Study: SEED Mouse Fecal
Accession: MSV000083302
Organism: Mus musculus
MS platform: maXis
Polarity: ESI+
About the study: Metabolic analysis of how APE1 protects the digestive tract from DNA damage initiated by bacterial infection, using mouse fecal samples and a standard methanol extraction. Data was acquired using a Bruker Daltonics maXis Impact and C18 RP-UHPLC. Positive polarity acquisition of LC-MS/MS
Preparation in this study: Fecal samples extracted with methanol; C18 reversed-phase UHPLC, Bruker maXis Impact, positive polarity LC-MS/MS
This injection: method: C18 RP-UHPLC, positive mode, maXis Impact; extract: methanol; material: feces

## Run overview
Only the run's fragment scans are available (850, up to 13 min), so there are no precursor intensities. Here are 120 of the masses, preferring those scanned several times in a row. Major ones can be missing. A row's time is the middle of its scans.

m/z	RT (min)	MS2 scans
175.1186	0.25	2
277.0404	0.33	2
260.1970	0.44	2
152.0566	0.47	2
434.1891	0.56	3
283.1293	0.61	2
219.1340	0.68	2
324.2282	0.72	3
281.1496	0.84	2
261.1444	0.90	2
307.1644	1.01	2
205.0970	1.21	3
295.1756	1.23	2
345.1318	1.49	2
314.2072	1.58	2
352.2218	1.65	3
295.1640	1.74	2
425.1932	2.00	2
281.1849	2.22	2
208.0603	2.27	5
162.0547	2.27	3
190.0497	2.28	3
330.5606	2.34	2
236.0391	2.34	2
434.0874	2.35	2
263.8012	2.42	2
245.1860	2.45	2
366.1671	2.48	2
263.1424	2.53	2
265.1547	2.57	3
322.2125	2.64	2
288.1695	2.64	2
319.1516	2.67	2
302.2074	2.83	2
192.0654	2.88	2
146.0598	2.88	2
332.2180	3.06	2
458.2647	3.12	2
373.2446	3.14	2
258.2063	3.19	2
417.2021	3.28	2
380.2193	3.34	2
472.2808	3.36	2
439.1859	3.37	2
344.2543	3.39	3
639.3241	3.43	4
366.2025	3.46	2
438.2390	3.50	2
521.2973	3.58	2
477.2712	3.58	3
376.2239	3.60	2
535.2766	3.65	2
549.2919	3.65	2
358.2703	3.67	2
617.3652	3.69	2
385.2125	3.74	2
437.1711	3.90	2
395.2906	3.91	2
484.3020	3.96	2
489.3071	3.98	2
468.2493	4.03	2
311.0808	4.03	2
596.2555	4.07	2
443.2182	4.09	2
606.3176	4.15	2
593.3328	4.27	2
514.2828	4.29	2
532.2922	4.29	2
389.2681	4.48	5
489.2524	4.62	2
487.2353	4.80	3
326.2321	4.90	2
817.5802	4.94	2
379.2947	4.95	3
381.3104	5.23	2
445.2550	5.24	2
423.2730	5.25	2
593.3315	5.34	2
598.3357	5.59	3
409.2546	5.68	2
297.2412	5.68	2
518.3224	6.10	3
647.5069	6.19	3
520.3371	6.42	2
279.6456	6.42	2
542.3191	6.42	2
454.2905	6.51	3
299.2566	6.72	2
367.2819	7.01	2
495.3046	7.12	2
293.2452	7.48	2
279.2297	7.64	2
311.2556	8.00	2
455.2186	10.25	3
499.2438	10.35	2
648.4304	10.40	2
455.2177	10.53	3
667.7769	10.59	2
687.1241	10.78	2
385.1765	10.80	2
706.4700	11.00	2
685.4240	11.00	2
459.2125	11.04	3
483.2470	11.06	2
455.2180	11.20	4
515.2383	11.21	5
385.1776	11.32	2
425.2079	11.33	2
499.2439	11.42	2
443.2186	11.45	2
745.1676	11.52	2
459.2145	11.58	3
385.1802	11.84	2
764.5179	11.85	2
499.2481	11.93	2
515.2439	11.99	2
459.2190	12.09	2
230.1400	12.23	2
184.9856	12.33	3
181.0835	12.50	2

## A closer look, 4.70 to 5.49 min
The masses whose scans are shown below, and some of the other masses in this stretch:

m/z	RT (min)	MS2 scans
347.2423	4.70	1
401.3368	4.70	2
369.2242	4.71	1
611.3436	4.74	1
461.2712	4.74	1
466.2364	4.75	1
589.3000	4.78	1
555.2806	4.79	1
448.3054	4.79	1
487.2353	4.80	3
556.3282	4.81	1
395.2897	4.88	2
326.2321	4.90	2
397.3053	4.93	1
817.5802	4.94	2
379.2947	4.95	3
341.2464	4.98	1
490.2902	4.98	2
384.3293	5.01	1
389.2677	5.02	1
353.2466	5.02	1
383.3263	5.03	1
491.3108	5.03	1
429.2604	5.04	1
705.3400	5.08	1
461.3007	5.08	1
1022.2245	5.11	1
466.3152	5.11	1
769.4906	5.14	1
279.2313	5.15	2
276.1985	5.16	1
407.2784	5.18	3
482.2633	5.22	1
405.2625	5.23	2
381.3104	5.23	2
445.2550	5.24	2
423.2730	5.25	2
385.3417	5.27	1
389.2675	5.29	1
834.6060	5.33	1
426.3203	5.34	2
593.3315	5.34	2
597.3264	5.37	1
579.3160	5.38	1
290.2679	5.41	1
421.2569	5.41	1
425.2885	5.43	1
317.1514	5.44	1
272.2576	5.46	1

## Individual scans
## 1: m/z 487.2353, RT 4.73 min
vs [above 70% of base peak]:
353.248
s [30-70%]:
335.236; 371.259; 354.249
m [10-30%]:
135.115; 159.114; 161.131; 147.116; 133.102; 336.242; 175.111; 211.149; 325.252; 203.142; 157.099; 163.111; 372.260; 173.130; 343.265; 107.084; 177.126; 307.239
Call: Likely formula C24H38O8S ([M+H]+, ion C24H39O8S+). (p = 0.81). Likely class: Steroids and steroid derivatives.
Structure candidates for C24H38O8S [M+H]+, most likely first:
  CC(CCC(=O)O)C1CCC2C3C(=O)C(O)C4CC(OS(=O)(=O)O)CCC4(C)C3CCC12C (in silico): 0.06
  CC(CCC(=O)O)C1CCC2C3C(=O)C(OS(=O)(=O)O)C4CC(O)CCC4(C)C3CCC12C (in silico): 0.04
  something else: 0.90
Annotated peaks:
  m/z 371.259 C21H39O3S+
  m/z 353.248 C21H37O2S+
  m/z 307.239 C23H31+
  m/z 203.142 C14H19O+
  m/z 177.126 C12H17O+
  m/z 175.111 C12H15O+
  m/z 173.130 C13H17+
  m/z 163.111 C11H15O+
  m/z 161.131 C12H17+
  m/z 157.099 C12H13+
  m/z 147.116 C11H15+
  m/z 135.115 C10H15+
  m/z 133.102 C10H13+
  m/z 107.084 C8H11+

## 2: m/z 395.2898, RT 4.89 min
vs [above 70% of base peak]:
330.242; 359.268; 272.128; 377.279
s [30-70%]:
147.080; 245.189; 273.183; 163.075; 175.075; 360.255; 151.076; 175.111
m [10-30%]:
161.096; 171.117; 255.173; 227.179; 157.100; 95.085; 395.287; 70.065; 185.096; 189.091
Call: Likely formula C22H38N2O4 ([M+H]+, ion C22H39N2O4+). A better scan would help confirm this. (p = 0.73).
Annotated peaks:
  m/z 395.287 precursor
  m/z 377.279 C22H37N2O3+ (loss of H2O)
  m/z 360.255 C22H34NO3+ (loss of H2O + NH3)
  m/z 359.268 C22H35N2O2+ (loss of 2 H2O)
  m/z 330.242 C21H32NO2+
  m/z 245.189 C17H25O+
  m/z 189.091 C12H13O2+
  m/z 185.096 C13H13O+
  m/z 175.111 C12H15O+
  m/z 175.075 C11H11O2+
  m/z 171.117 C13H15+
  m/z 163.075 C10H11O2+
  m/z 161.096 C11H13O+
  m/z 157.100 C12H13+
  m/z 151.076 C9H11O2+
  m/z 147.080 C10H11O+
  m/z 95.085 C7H11+
  m/z 70.065 C4H8N+

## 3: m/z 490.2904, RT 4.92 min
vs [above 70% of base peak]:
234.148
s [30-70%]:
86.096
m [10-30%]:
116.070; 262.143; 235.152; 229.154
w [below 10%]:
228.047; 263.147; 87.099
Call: Fragments with one fitting formula: 116.070 C5H10NO2+, 86.096 C5H12N+. Commonly read as 86.096 (leucine or isoleucine immonium), though other structures fit. Formula candidates: C22H46NNaO7P+ 0.18.

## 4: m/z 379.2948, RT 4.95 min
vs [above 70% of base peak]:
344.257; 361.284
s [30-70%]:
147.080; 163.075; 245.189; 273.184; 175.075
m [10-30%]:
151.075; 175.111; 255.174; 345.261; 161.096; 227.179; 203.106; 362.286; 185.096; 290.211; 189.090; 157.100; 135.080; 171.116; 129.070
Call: Tentative composition C22H39N2O3+. (p = 0.54).
Annotated peaks:
  m/z 361.284 C22H37N2O2+ (loss of H2O)
  m/z 344.257 C22H34NO2+ (loss of H2O + NH3)
  m/z 290.211 C18H28NO2+ (loss of C4H11NO)
  m/z 245.189 C17H25O+
  m/z 203.106 C13H15O2+
  m/z 189.090 C12H13O2+
  m/z 185.096 C13H13O+
  m/z 175.111 C12H15O+
  m/z 175.075 C11H11O2+
  m/z 171.116 C13H15+
  m/z 163.075 C10H11O2+
  m/z 161.096 C11H13O+
  m/z 157.100 C12H13+
  m/z 151.075 C9H11O2+
  m/z 147.080 C10H11O+
  m/z 135.080 C9H11O+
  m/z 129.070 C10H9+

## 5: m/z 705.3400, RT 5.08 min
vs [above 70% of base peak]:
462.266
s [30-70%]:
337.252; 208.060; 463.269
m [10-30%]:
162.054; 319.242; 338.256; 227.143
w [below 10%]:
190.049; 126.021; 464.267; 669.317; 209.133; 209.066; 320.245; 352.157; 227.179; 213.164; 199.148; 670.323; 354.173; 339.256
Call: Formula candidates: C32H53N2O15+ 0.10.

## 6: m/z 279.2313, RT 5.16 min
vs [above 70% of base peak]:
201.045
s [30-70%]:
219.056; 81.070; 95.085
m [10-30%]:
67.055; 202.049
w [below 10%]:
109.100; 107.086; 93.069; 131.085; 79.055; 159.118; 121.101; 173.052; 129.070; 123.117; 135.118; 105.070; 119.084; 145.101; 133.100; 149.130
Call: Composition C18H31O2+; not identified further.

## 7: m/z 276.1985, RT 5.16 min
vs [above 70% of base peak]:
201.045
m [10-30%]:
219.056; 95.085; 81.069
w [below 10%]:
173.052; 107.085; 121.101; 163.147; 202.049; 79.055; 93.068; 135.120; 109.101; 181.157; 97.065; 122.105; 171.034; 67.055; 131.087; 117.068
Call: No confident match or formula.

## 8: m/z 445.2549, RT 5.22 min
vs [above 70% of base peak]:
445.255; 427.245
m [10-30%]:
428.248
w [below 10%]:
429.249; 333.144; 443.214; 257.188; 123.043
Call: Likely formula C24H38O6 ([M+Na]+, ion C24H38NaO6+). (p = 0.90).
Annotated peaks:
  m/z 445.255 precursor
  m/z 427.245 C24H36NaO5+ (loss of H2O)

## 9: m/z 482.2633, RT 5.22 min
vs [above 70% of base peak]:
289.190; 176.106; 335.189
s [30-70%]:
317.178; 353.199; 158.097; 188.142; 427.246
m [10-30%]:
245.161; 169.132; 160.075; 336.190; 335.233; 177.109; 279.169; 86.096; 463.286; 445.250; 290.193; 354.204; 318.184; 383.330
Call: Fragments with one fitting formula: 158.097 C11H12N+, 86.096 C5H12N+.

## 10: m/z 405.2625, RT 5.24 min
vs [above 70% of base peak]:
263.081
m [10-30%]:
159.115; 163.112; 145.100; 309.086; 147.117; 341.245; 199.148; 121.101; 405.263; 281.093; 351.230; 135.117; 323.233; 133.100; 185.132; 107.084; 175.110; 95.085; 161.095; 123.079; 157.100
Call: Likely formula C24H36O5 ([M+H]+, ion C24H37O5+). A better scan would help confirm this. (p = 0.76).
Structure candidates for C24H36O5 [M+H]+, most likely first:
  CC(CCC(=O)O)C1CCC2C1(C)CCC1C23C=CC2(CC(O)CCC12C)OO3: 0.08
  6,7-diketolithocholic acid, CC(CCC(=O)O)C1CCC2C3C(=O)C(=O)C4CC(O)CCC4(C)C3CCC12C: 0.06
  CC(CCC(=O)O)C1CCC2C3CCC4CC(O)C(=O)C(=O)C4(C)C3CCC12C: 0.03
  something else: 0.83
Annotated peaks:
  m/z 405.263 precursor
  m/z 351.230 C24H31O2+ (loss of 3 H2O)
  m/z 341.245 C23H33O2+ (loss of CH2O2 + H2O)
  m/z 323.233 C23H31O+
  m/z 199.148 C15H19+
  m/z 185.132 C14H17+
  m/z 175.110 C12H15O+
  m/z 163.112 C11H15O+
  m/z 161.095 C11H13O+
  m/z 159.115 C12H15+
  m/z 157.100 C12H13+
  m/z 147.117 C11H15+
  m/z 145.100 C11H13+
  m/z 135.117 C10H15+
  m/z 133.100 C10H13+
  m/z 123.079 C8H11O+
  m/z 121.101 C9H13+
  m/z 107.084 C8H11+
  m/z 95.085 C7H11+

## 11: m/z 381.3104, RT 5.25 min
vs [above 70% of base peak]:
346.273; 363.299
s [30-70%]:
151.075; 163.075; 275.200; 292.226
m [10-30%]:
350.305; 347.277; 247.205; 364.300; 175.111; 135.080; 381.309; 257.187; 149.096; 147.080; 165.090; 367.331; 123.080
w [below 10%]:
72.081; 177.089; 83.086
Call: Tentative composition C22H41N2O3+. (p = 0.55).
Annotated peaks:
  m/z 381.309 precursor
  m/z 363.299 C22H39N2O2+ (loss of H2O)
  m/z 346.273 C22H36NO2+ (loss of H2O + NH3)
  m/z 292.226 C18H30NO2+ (loss of C4H11NO)
  m/z 257.187 C13H25N2O3+
  m/z 247.205 C17H27O+
  m/z 177.089 C11H13O2+
  m/z 175.111 C12H15O+
  m/z 165.090 C10H13O2+
  m/z 163.075 C10H11O2+
  m/z 151.075 C9H11O2+
  m/z 149.096 C10H13O+
  m/z 147.080 C10H11O+
  m/z 135.080 C9H11O+
  m/z 123.080 C8H11O+
  m/z 83.086 C6H11+
  m/z 72.081 C4H10N+

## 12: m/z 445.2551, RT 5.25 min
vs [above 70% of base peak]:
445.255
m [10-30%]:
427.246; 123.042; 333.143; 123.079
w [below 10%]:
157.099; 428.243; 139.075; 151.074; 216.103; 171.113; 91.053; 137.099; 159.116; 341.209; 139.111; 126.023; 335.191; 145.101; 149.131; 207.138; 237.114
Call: Neutral losses: H2O to 427.246. Fragments with one fitting formula: 145.101 C11H13+.

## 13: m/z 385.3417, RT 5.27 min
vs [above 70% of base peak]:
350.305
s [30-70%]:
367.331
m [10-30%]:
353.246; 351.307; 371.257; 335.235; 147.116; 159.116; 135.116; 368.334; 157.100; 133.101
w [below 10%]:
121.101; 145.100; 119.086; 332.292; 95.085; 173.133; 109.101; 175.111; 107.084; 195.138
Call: Tentative composition C22H45N2O3+. (p = 0.69).
Annotated peaks:
  m/z 367.331 C22H43N2O2+ (loss of H2O)
  m/z 350.305 C22H40NO2+ (loss of H2O + NH3)
  m/z 332.292 C22H38NO+ (loss of 2 H2O + NH3)
  m/z 195.138 C12H19O2+
  m/z 175.111 C12H15O+
  m/z 173.133 C13H17+
  m/z 159.116 C12H15+
  m/z 157.100 C12H13+
  m/z 147.116 C11H15+
  m/z 145.100 C11H13+
  m/z 135.116 C10H15+
  m/z 133.101 C10H13+
  m/z 121.101 C9H13+
  m/z 119.086 C9H11+
  m/z 109.101 C8H13+
  m/z 107.084 C8H11+
  m/z 95.085 C7H11+

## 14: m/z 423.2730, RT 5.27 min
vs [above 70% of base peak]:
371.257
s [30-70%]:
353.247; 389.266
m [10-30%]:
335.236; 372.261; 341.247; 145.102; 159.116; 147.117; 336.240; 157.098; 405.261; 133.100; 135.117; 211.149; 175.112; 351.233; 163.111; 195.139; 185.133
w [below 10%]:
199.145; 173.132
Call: Elutes with scan 8, and together they fit one molecule, C24H38O6, as [M+Na]+ there and [M+H]+ here. So this ion is probably C24H39O6+.
Annotated peaks:
  m/z 351.233 C24H31O2+
  m/z 341.247 C23H33O2+
  m/z 211.149 C16H19+
  m/z 185.133 C14H17+
  m/z 175.112 C12H15O+
  m/z 173.132 C13H17+
  m/z 159.116 C12H15+
  m/z 147.117 C11H15+
  m/z 145.102 C11H13+
  m/z 135.117 C10H15+
  m/z 133.100 C10H13+

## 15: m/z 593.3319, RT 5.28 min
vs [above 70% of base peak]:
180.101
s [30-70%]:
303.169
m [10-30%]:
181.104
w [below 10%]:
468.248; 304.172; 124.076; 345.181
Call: Tentatively Urobilinogen, CCC1=C(C)C(Cc2[nH]c(Cc3[nH]c(CC4NC(=O)C(C)=C4CC)c(C)c3CCC(=O)O)c(CCC(=O)O)c2C)NC1=O (C33H44N4O6, [M+H]+). (p = 0.65). Likely class: Tetrapyrroles and derivatives.
Structure candidates for C33H44N4O6 [M+H]+, most likely first:
  Urobilinogen, CCC1=C(C)C(Cc2[nH]c(Cc3[nH]c(CC4NC(=O)C(C)=C4CC)c(C)c3CCC(=O)O)c(CCC(=O)O)c2C)NC1=O: 0.65
  CCC1=C(C)C(Cc2[nH]c(Cc3[nH]c(CC4NC(=O)C(CC)=C4C)c(C)c3CCC(=O)O)c(CCC(=O)O)c2C)NC1=O: 0.06
  something else: 0.29
Annotated peaks:
  m/z 303.169 C17H23N2O3+
  m/z 180.101 C10H14NO2+

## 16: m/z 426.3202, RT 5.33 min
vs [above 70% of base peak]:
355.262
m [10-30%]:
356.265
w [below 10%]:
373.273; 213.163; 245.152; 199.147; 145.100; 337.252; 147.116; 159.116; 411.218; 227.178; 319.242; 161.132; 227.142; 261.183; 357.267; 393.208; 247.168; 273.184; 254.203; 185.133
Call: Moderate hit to cholic acid, CC(CCC(=O)O)C1CCC2C3C(O)CC4CC(O)CCC4(C)C3CC(O)C12C; C24H40O5 as [M+NH4]+. The formula is firmer than the structure.
Annotated peaks:
  m/z 373.273 C24H37O3+ (loss of 2 H2O + NH3)
  m/z 355.262 C24H35O2+
  m/z 337.252 C24H33O+
  m/z 227.178 C17H23+
  m/z 227.142 C16H19O+
  m/z 213.163 C16H21+
  m/z 199.147 C15H19+
  m/z 185.133 C14H17+
  m/z 161.132 C12H17+
  m/z 159.116 C12H15+
  m/z 147.116 C11H15+
  m/z 145.100 C11H13+

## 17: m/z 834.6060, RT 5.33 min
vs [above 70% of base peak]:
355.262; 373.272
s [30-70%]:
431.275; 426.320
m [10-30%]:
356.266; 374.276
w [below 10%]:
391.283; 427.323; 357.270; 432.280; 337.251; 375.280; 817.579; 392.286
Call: Elutes with scan 16, and the two masses fit one molecule, C24H40O5, as [M+NH4]+ there and [2M+NH4]+ here. That would make the ion C48H84NO10+.
Annotated peaks:
  m/z 426.320 C24H44NO5+
  m/z 391.283 C24H39O4+
  m/z 373.272 C24H37O3+
  m/z 355.262 C24H35O2+

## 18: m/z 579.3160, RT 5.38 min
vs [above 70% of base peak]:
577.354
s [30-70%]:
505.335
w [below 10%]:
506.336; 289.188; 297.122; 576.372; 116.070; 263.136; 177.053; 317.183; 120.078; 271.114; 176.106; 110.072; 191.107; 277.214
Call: Tentative composition C32H43N4O6+. Some main peaks are unassigned, so the spectrum may be mixed.

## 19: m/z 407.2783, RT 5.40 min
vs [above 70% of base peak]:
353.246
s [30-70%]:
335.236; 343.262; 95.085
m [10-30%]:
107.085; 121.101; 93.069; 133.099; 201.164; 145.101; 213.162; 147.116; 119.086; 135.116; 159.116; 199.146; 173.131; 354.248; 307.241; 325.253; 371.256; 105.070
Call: Tentative composition C24H39O5+. (p = 0.85).
Annotated peaks:
  m/z 371.256 C24H35O3+ (loss of 2 H2O)
  m/z 353.246 C24H33O2+ (loss of 3 H2O)
  m/z 343.262 C23H35O2+ (loss of CH2O2 + H2O)
  m/z 335.236 C24H31O+
  m/z 325.253 C23H33O+
  m/z 307.241 C23H31+
  m/z 213.162 C16H21+
  m/z 201.164 C15H21+
  m/z 199.146 C15H19+
  m/z 173.131 C13H17+
  m/z 159.116 C12H15+
  m/z 147.116 C11H15+
  m/z 145.101 C11H13+
  m/z 135.116 C10H15+
  m/z 133.099 C10H13+
  m/z 121.101 C9H13+
  m/z 119.086 C9H11+
  m/z 107.085 C8H11+
  m/z 105.070 C8H9+
  m/z 95.085 C7H11+
  m/z 93.069 C7H9+

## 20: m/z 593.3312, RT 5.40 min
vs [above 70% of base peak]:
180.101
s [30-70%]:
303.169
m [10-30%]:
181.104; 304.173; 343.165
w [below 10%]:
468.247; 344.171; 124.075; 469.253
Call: Tentatively Urobilinogen, CCC1=C(C)C(Cc2[nH]c(Cc3[nH]c(CC4NC(=O)C(C)=C4CC)c(C)c3CCC(=O)O)c(CCC(=O)O)c2C)NC1=O (C33H44N4O6, [M+H]+). (p = 0.69). Likely class: Tetrapyrroles and derivatives.
Structure candidates for C33H44N4O6 [M+H]+, most likely first:
  Urobilinogen, CCC1=C(C)C(Cc2[nH]c(Cc3[nH]c(CC4NC(=O)C(C)=C4CC)c(C)c3CCC(=O)O)c(CCC(=O)O)c2C)NC1=O: 0.69
  CCC1=C(C)C(Cc2[nH]c(Cc3[nH]c(CC4NC(=O)C(CC)=C4C)c(C)c3CCC(=O)O)c(CCC(=O)O)c2C)NC1=O: 0.06
  something else: 0.25
Annotated peaks:
  m/z 303.169 C17H23N2O3+
  m/z 180.101 C10H14NO2+
  m/z 124.075 C7H10NO+

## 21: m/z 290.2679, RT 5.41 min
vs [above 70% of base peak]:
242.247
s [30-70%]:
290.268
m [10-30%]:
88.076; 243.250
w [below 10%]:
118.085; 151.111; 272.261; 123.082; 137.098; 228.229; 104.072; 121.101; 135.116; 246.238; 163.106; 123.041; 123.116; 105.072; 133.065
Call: Likely formula C16H35NO3 ([M+H]+, ion C16H36NO3+). (p = 0.80).
Structure candidates for C16H35NO3 [M+H]+, most likely first:
  N,N-bis(2-hydroxyethyl)dodecan-1-amine oxide, CCCCCCCCCCCC[N+]([O-])(CCO)CCO: 0.46
  something else: 0.54
Annotated peaks:
  m/z 290.268 precursor
  m/z 242.247 C15H32NO+ (loss of CH4O2)
  m/z 151.111 C10H15O+
  m/z 118.085 C5H12NO2+
  m/z 88.076 C4H10NO+

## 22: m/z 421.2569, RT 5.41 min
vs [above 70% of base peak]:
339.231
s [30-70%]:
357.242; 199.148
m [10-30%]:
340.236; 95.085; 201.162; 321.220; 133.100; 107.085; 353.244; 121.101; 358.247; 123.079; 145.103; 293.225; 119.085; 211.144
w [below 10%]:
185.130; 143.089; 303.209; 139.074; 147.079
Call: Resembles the [M+H]+ spectrum of Digitoxigenin (CC12CCC(O)CC1CCC1C2CCC2(C)C(C3=CC(=O)OC3)CCC12O, m/z 375.2530); the precursor differs by +CH2O2. (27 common, 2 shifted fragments) Formula C24H36O6, [M+H]+. The formula is firmer than the structure.
Annotated peaks:
  m/z 357.242 C23H33O3+ (loss of CH2O2 + H2O)
  m/z 339.231 C23H31O2+
  m/z 321.220 C23H29O+
  m/z 293.225 C22H29+
  m/z 201.162 C15H21+
  m/z 199.148 C15H19+
  m/z 185.130 C14H17+
  m/z 139.074 C8H11O2+
  m/z 133.100 C10H13+
  m/z 121.101 C9H13+
  m/z 119.085 C9H11+
  m/z 107.085 C8H11+
  m/z 95.085 C7H11+

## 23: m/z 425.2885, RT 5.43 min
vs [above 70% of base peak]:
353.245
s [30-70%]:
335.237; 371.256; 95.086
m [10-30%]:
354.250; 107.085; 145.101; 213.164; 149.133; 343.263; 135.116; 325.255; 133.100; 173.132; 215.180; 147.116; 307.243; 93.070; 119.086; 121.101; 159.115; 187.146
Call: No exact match. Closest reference: a known compound, CC(CCC(=O)O)C1CCC2C3C(=O)C(O)C4CC(O)CCC4(C)C3CCC12C ([M+H]+ 407.2792), shifted by +18.0106 (+H2O). (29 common, 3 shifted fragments) That gives C24H41O6+. The formula is firmer than the structure.
Annotated peaks:
  m/z 371.256 C24H35O3+ (loss of 3 H2O)
  m/z 353.245 C24H33O2+
  m/z 343.263 C23H35O2+
  m/z 335.237 C24H31O+
  m/z 307.243 C23H31+
  m/z 173.132 C13H17+
  m/z 159.115 C12H15+
  m/z 149.133 C11H17+
  m/z 147.116 C11H15+
  m/z 145.101 C11H13+
  m/z 135.116 C10H15+
  m/z 133.100 C10H13+
  m/z 121.101 C9H13+
  m/z 119.086 C9H11+
  m/z 107.085 C8H11+
  m/z 95.086 C7H11+
  m/z 93.070 C7H9+

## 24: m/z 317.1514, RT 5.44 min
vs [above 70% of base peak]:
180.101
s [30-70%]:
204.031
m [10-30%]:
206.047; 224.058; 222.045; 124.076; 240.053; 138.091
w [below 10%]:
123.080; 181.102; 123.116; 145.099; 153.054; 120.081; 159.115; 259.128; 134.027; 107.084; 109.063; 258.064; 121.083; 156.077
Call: Formula candidates: C14H25N2O4S+ 0.09.

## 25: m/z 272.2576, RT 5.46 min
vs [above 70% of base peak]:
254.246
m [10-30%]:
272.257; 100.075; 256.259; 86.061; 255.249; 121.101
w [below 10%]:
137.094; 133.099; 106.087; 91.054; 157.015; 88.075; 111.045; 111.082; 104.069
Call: Likely formula C16H33NO2 ([M+H]+, ion C16H34NO2+). (p = 0.77).
Structure candidates for C16H33NO2 [M+H]+, most likely first:
  CCCCCCCCCCCCN1CCOC(O)C1 (in silico): 0.11
  something else: 0.89
Annotated peaks:
  m/z 272.257 precursor
  m/z 254.246 C16H32NO+ (loss of H2O)
  m/z 137.094 C9H13O+
  m/z 121.101 C9H13+
  m/z 106.087 C4H12NO2+
  m/z 100.075 C5H10NO+
  m/z 91.054 C7H7+
  m/z 88.075 C4H10NO+
  m/z 86.061 C4H8NO+

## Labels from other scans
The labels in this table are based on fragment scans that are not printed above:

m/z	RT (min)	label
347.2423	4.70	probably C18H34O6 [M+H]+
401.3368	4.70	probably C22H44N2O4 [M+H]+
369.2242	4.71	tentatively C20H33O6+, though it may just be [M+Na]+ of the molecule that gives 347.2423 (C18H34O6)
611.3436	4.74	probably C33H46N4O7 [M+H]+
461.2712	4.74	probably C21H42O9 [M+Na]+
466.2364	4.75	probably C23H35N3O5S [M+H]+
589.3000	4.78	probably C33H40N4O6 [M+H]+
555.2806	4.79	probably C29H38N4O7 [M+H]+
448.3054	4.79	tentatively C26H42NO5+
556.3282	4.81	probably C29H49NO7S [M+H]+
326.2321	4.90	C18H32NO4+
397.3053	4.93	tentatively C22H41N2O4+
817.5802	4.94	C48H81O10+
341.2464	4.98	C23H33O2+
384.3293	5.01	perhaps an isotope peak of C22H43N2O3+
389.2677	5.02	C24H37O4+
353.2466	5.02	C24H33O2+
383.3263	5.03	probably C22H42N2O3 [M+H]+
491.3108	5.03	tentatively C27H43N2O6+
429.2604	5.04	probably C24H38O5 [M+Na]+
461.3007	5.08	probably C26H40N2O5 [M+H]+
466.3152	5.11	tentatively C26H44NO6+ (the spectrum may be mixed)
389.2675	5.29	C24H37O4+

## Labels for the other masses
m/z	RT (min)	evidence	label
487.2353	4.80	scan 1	probably C24H38O8S [M+H]+
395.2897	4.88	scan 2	probably C22H38N2O4 [M+H]+
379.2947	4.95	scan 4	tentatively C22H39N2O3+
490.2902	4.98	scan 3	unlabelled
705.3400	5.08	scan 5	unlabelled
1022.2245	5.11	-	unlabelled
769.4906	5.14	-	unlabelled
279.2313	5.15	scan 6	probably C18H31O2+
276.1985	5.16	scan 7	unlabelled
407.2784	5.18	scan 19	tentatively C24H39O5+
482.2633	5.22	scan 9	unlabelled
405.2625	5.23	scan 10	probably C24H36O5 [M+H]+
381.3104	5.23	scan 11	tentatively C22H41N2O3+
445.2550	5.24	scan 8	probably C24H38O6 [M+Na]+
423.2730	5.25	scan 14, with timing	probably [M+H]+ of the molecule that gives 445.2550 (C24H38O6)
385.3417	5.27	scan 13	tentatively C22H45N2O3+
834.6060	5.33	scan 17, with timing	probably [2M+NH4]+ of the molecule that gives 426.3203 (tentatively cholic acid or an isomer)
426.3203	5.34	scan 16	tentatively cholic acid or an isomer, C24H40O5 [M+NH4]+
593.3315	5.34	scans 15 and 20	tentatively Urobilinogen, C33H44N4O6 [M+H]+
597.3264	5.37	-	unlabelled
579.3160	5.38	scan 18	tentatively C32H43N4O6+ (the spectrum may be mixed)
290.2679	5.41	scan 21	probably C16H35NO3 [M+H]+
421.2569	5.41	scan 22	probably C24H36O6 [M+H]+
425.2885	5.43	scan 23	C24H41O6+
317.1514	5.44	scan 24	unlabelled
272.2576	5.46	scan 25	probably C16H33NO2 [M+H]+

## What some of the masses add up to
- At 5.24 min, 2 masses probably come from one molecule, C24H38O6: 445.2550 [M+Na]+ and 423.2730 [M+H]+.
- At 5.34 min, 2 masses probably come from one molecule, tentatively cholic acid or an isomer (C24H40O5): 426.3203 [M+NH4]+ and 834.6060 [2M+NH4]+.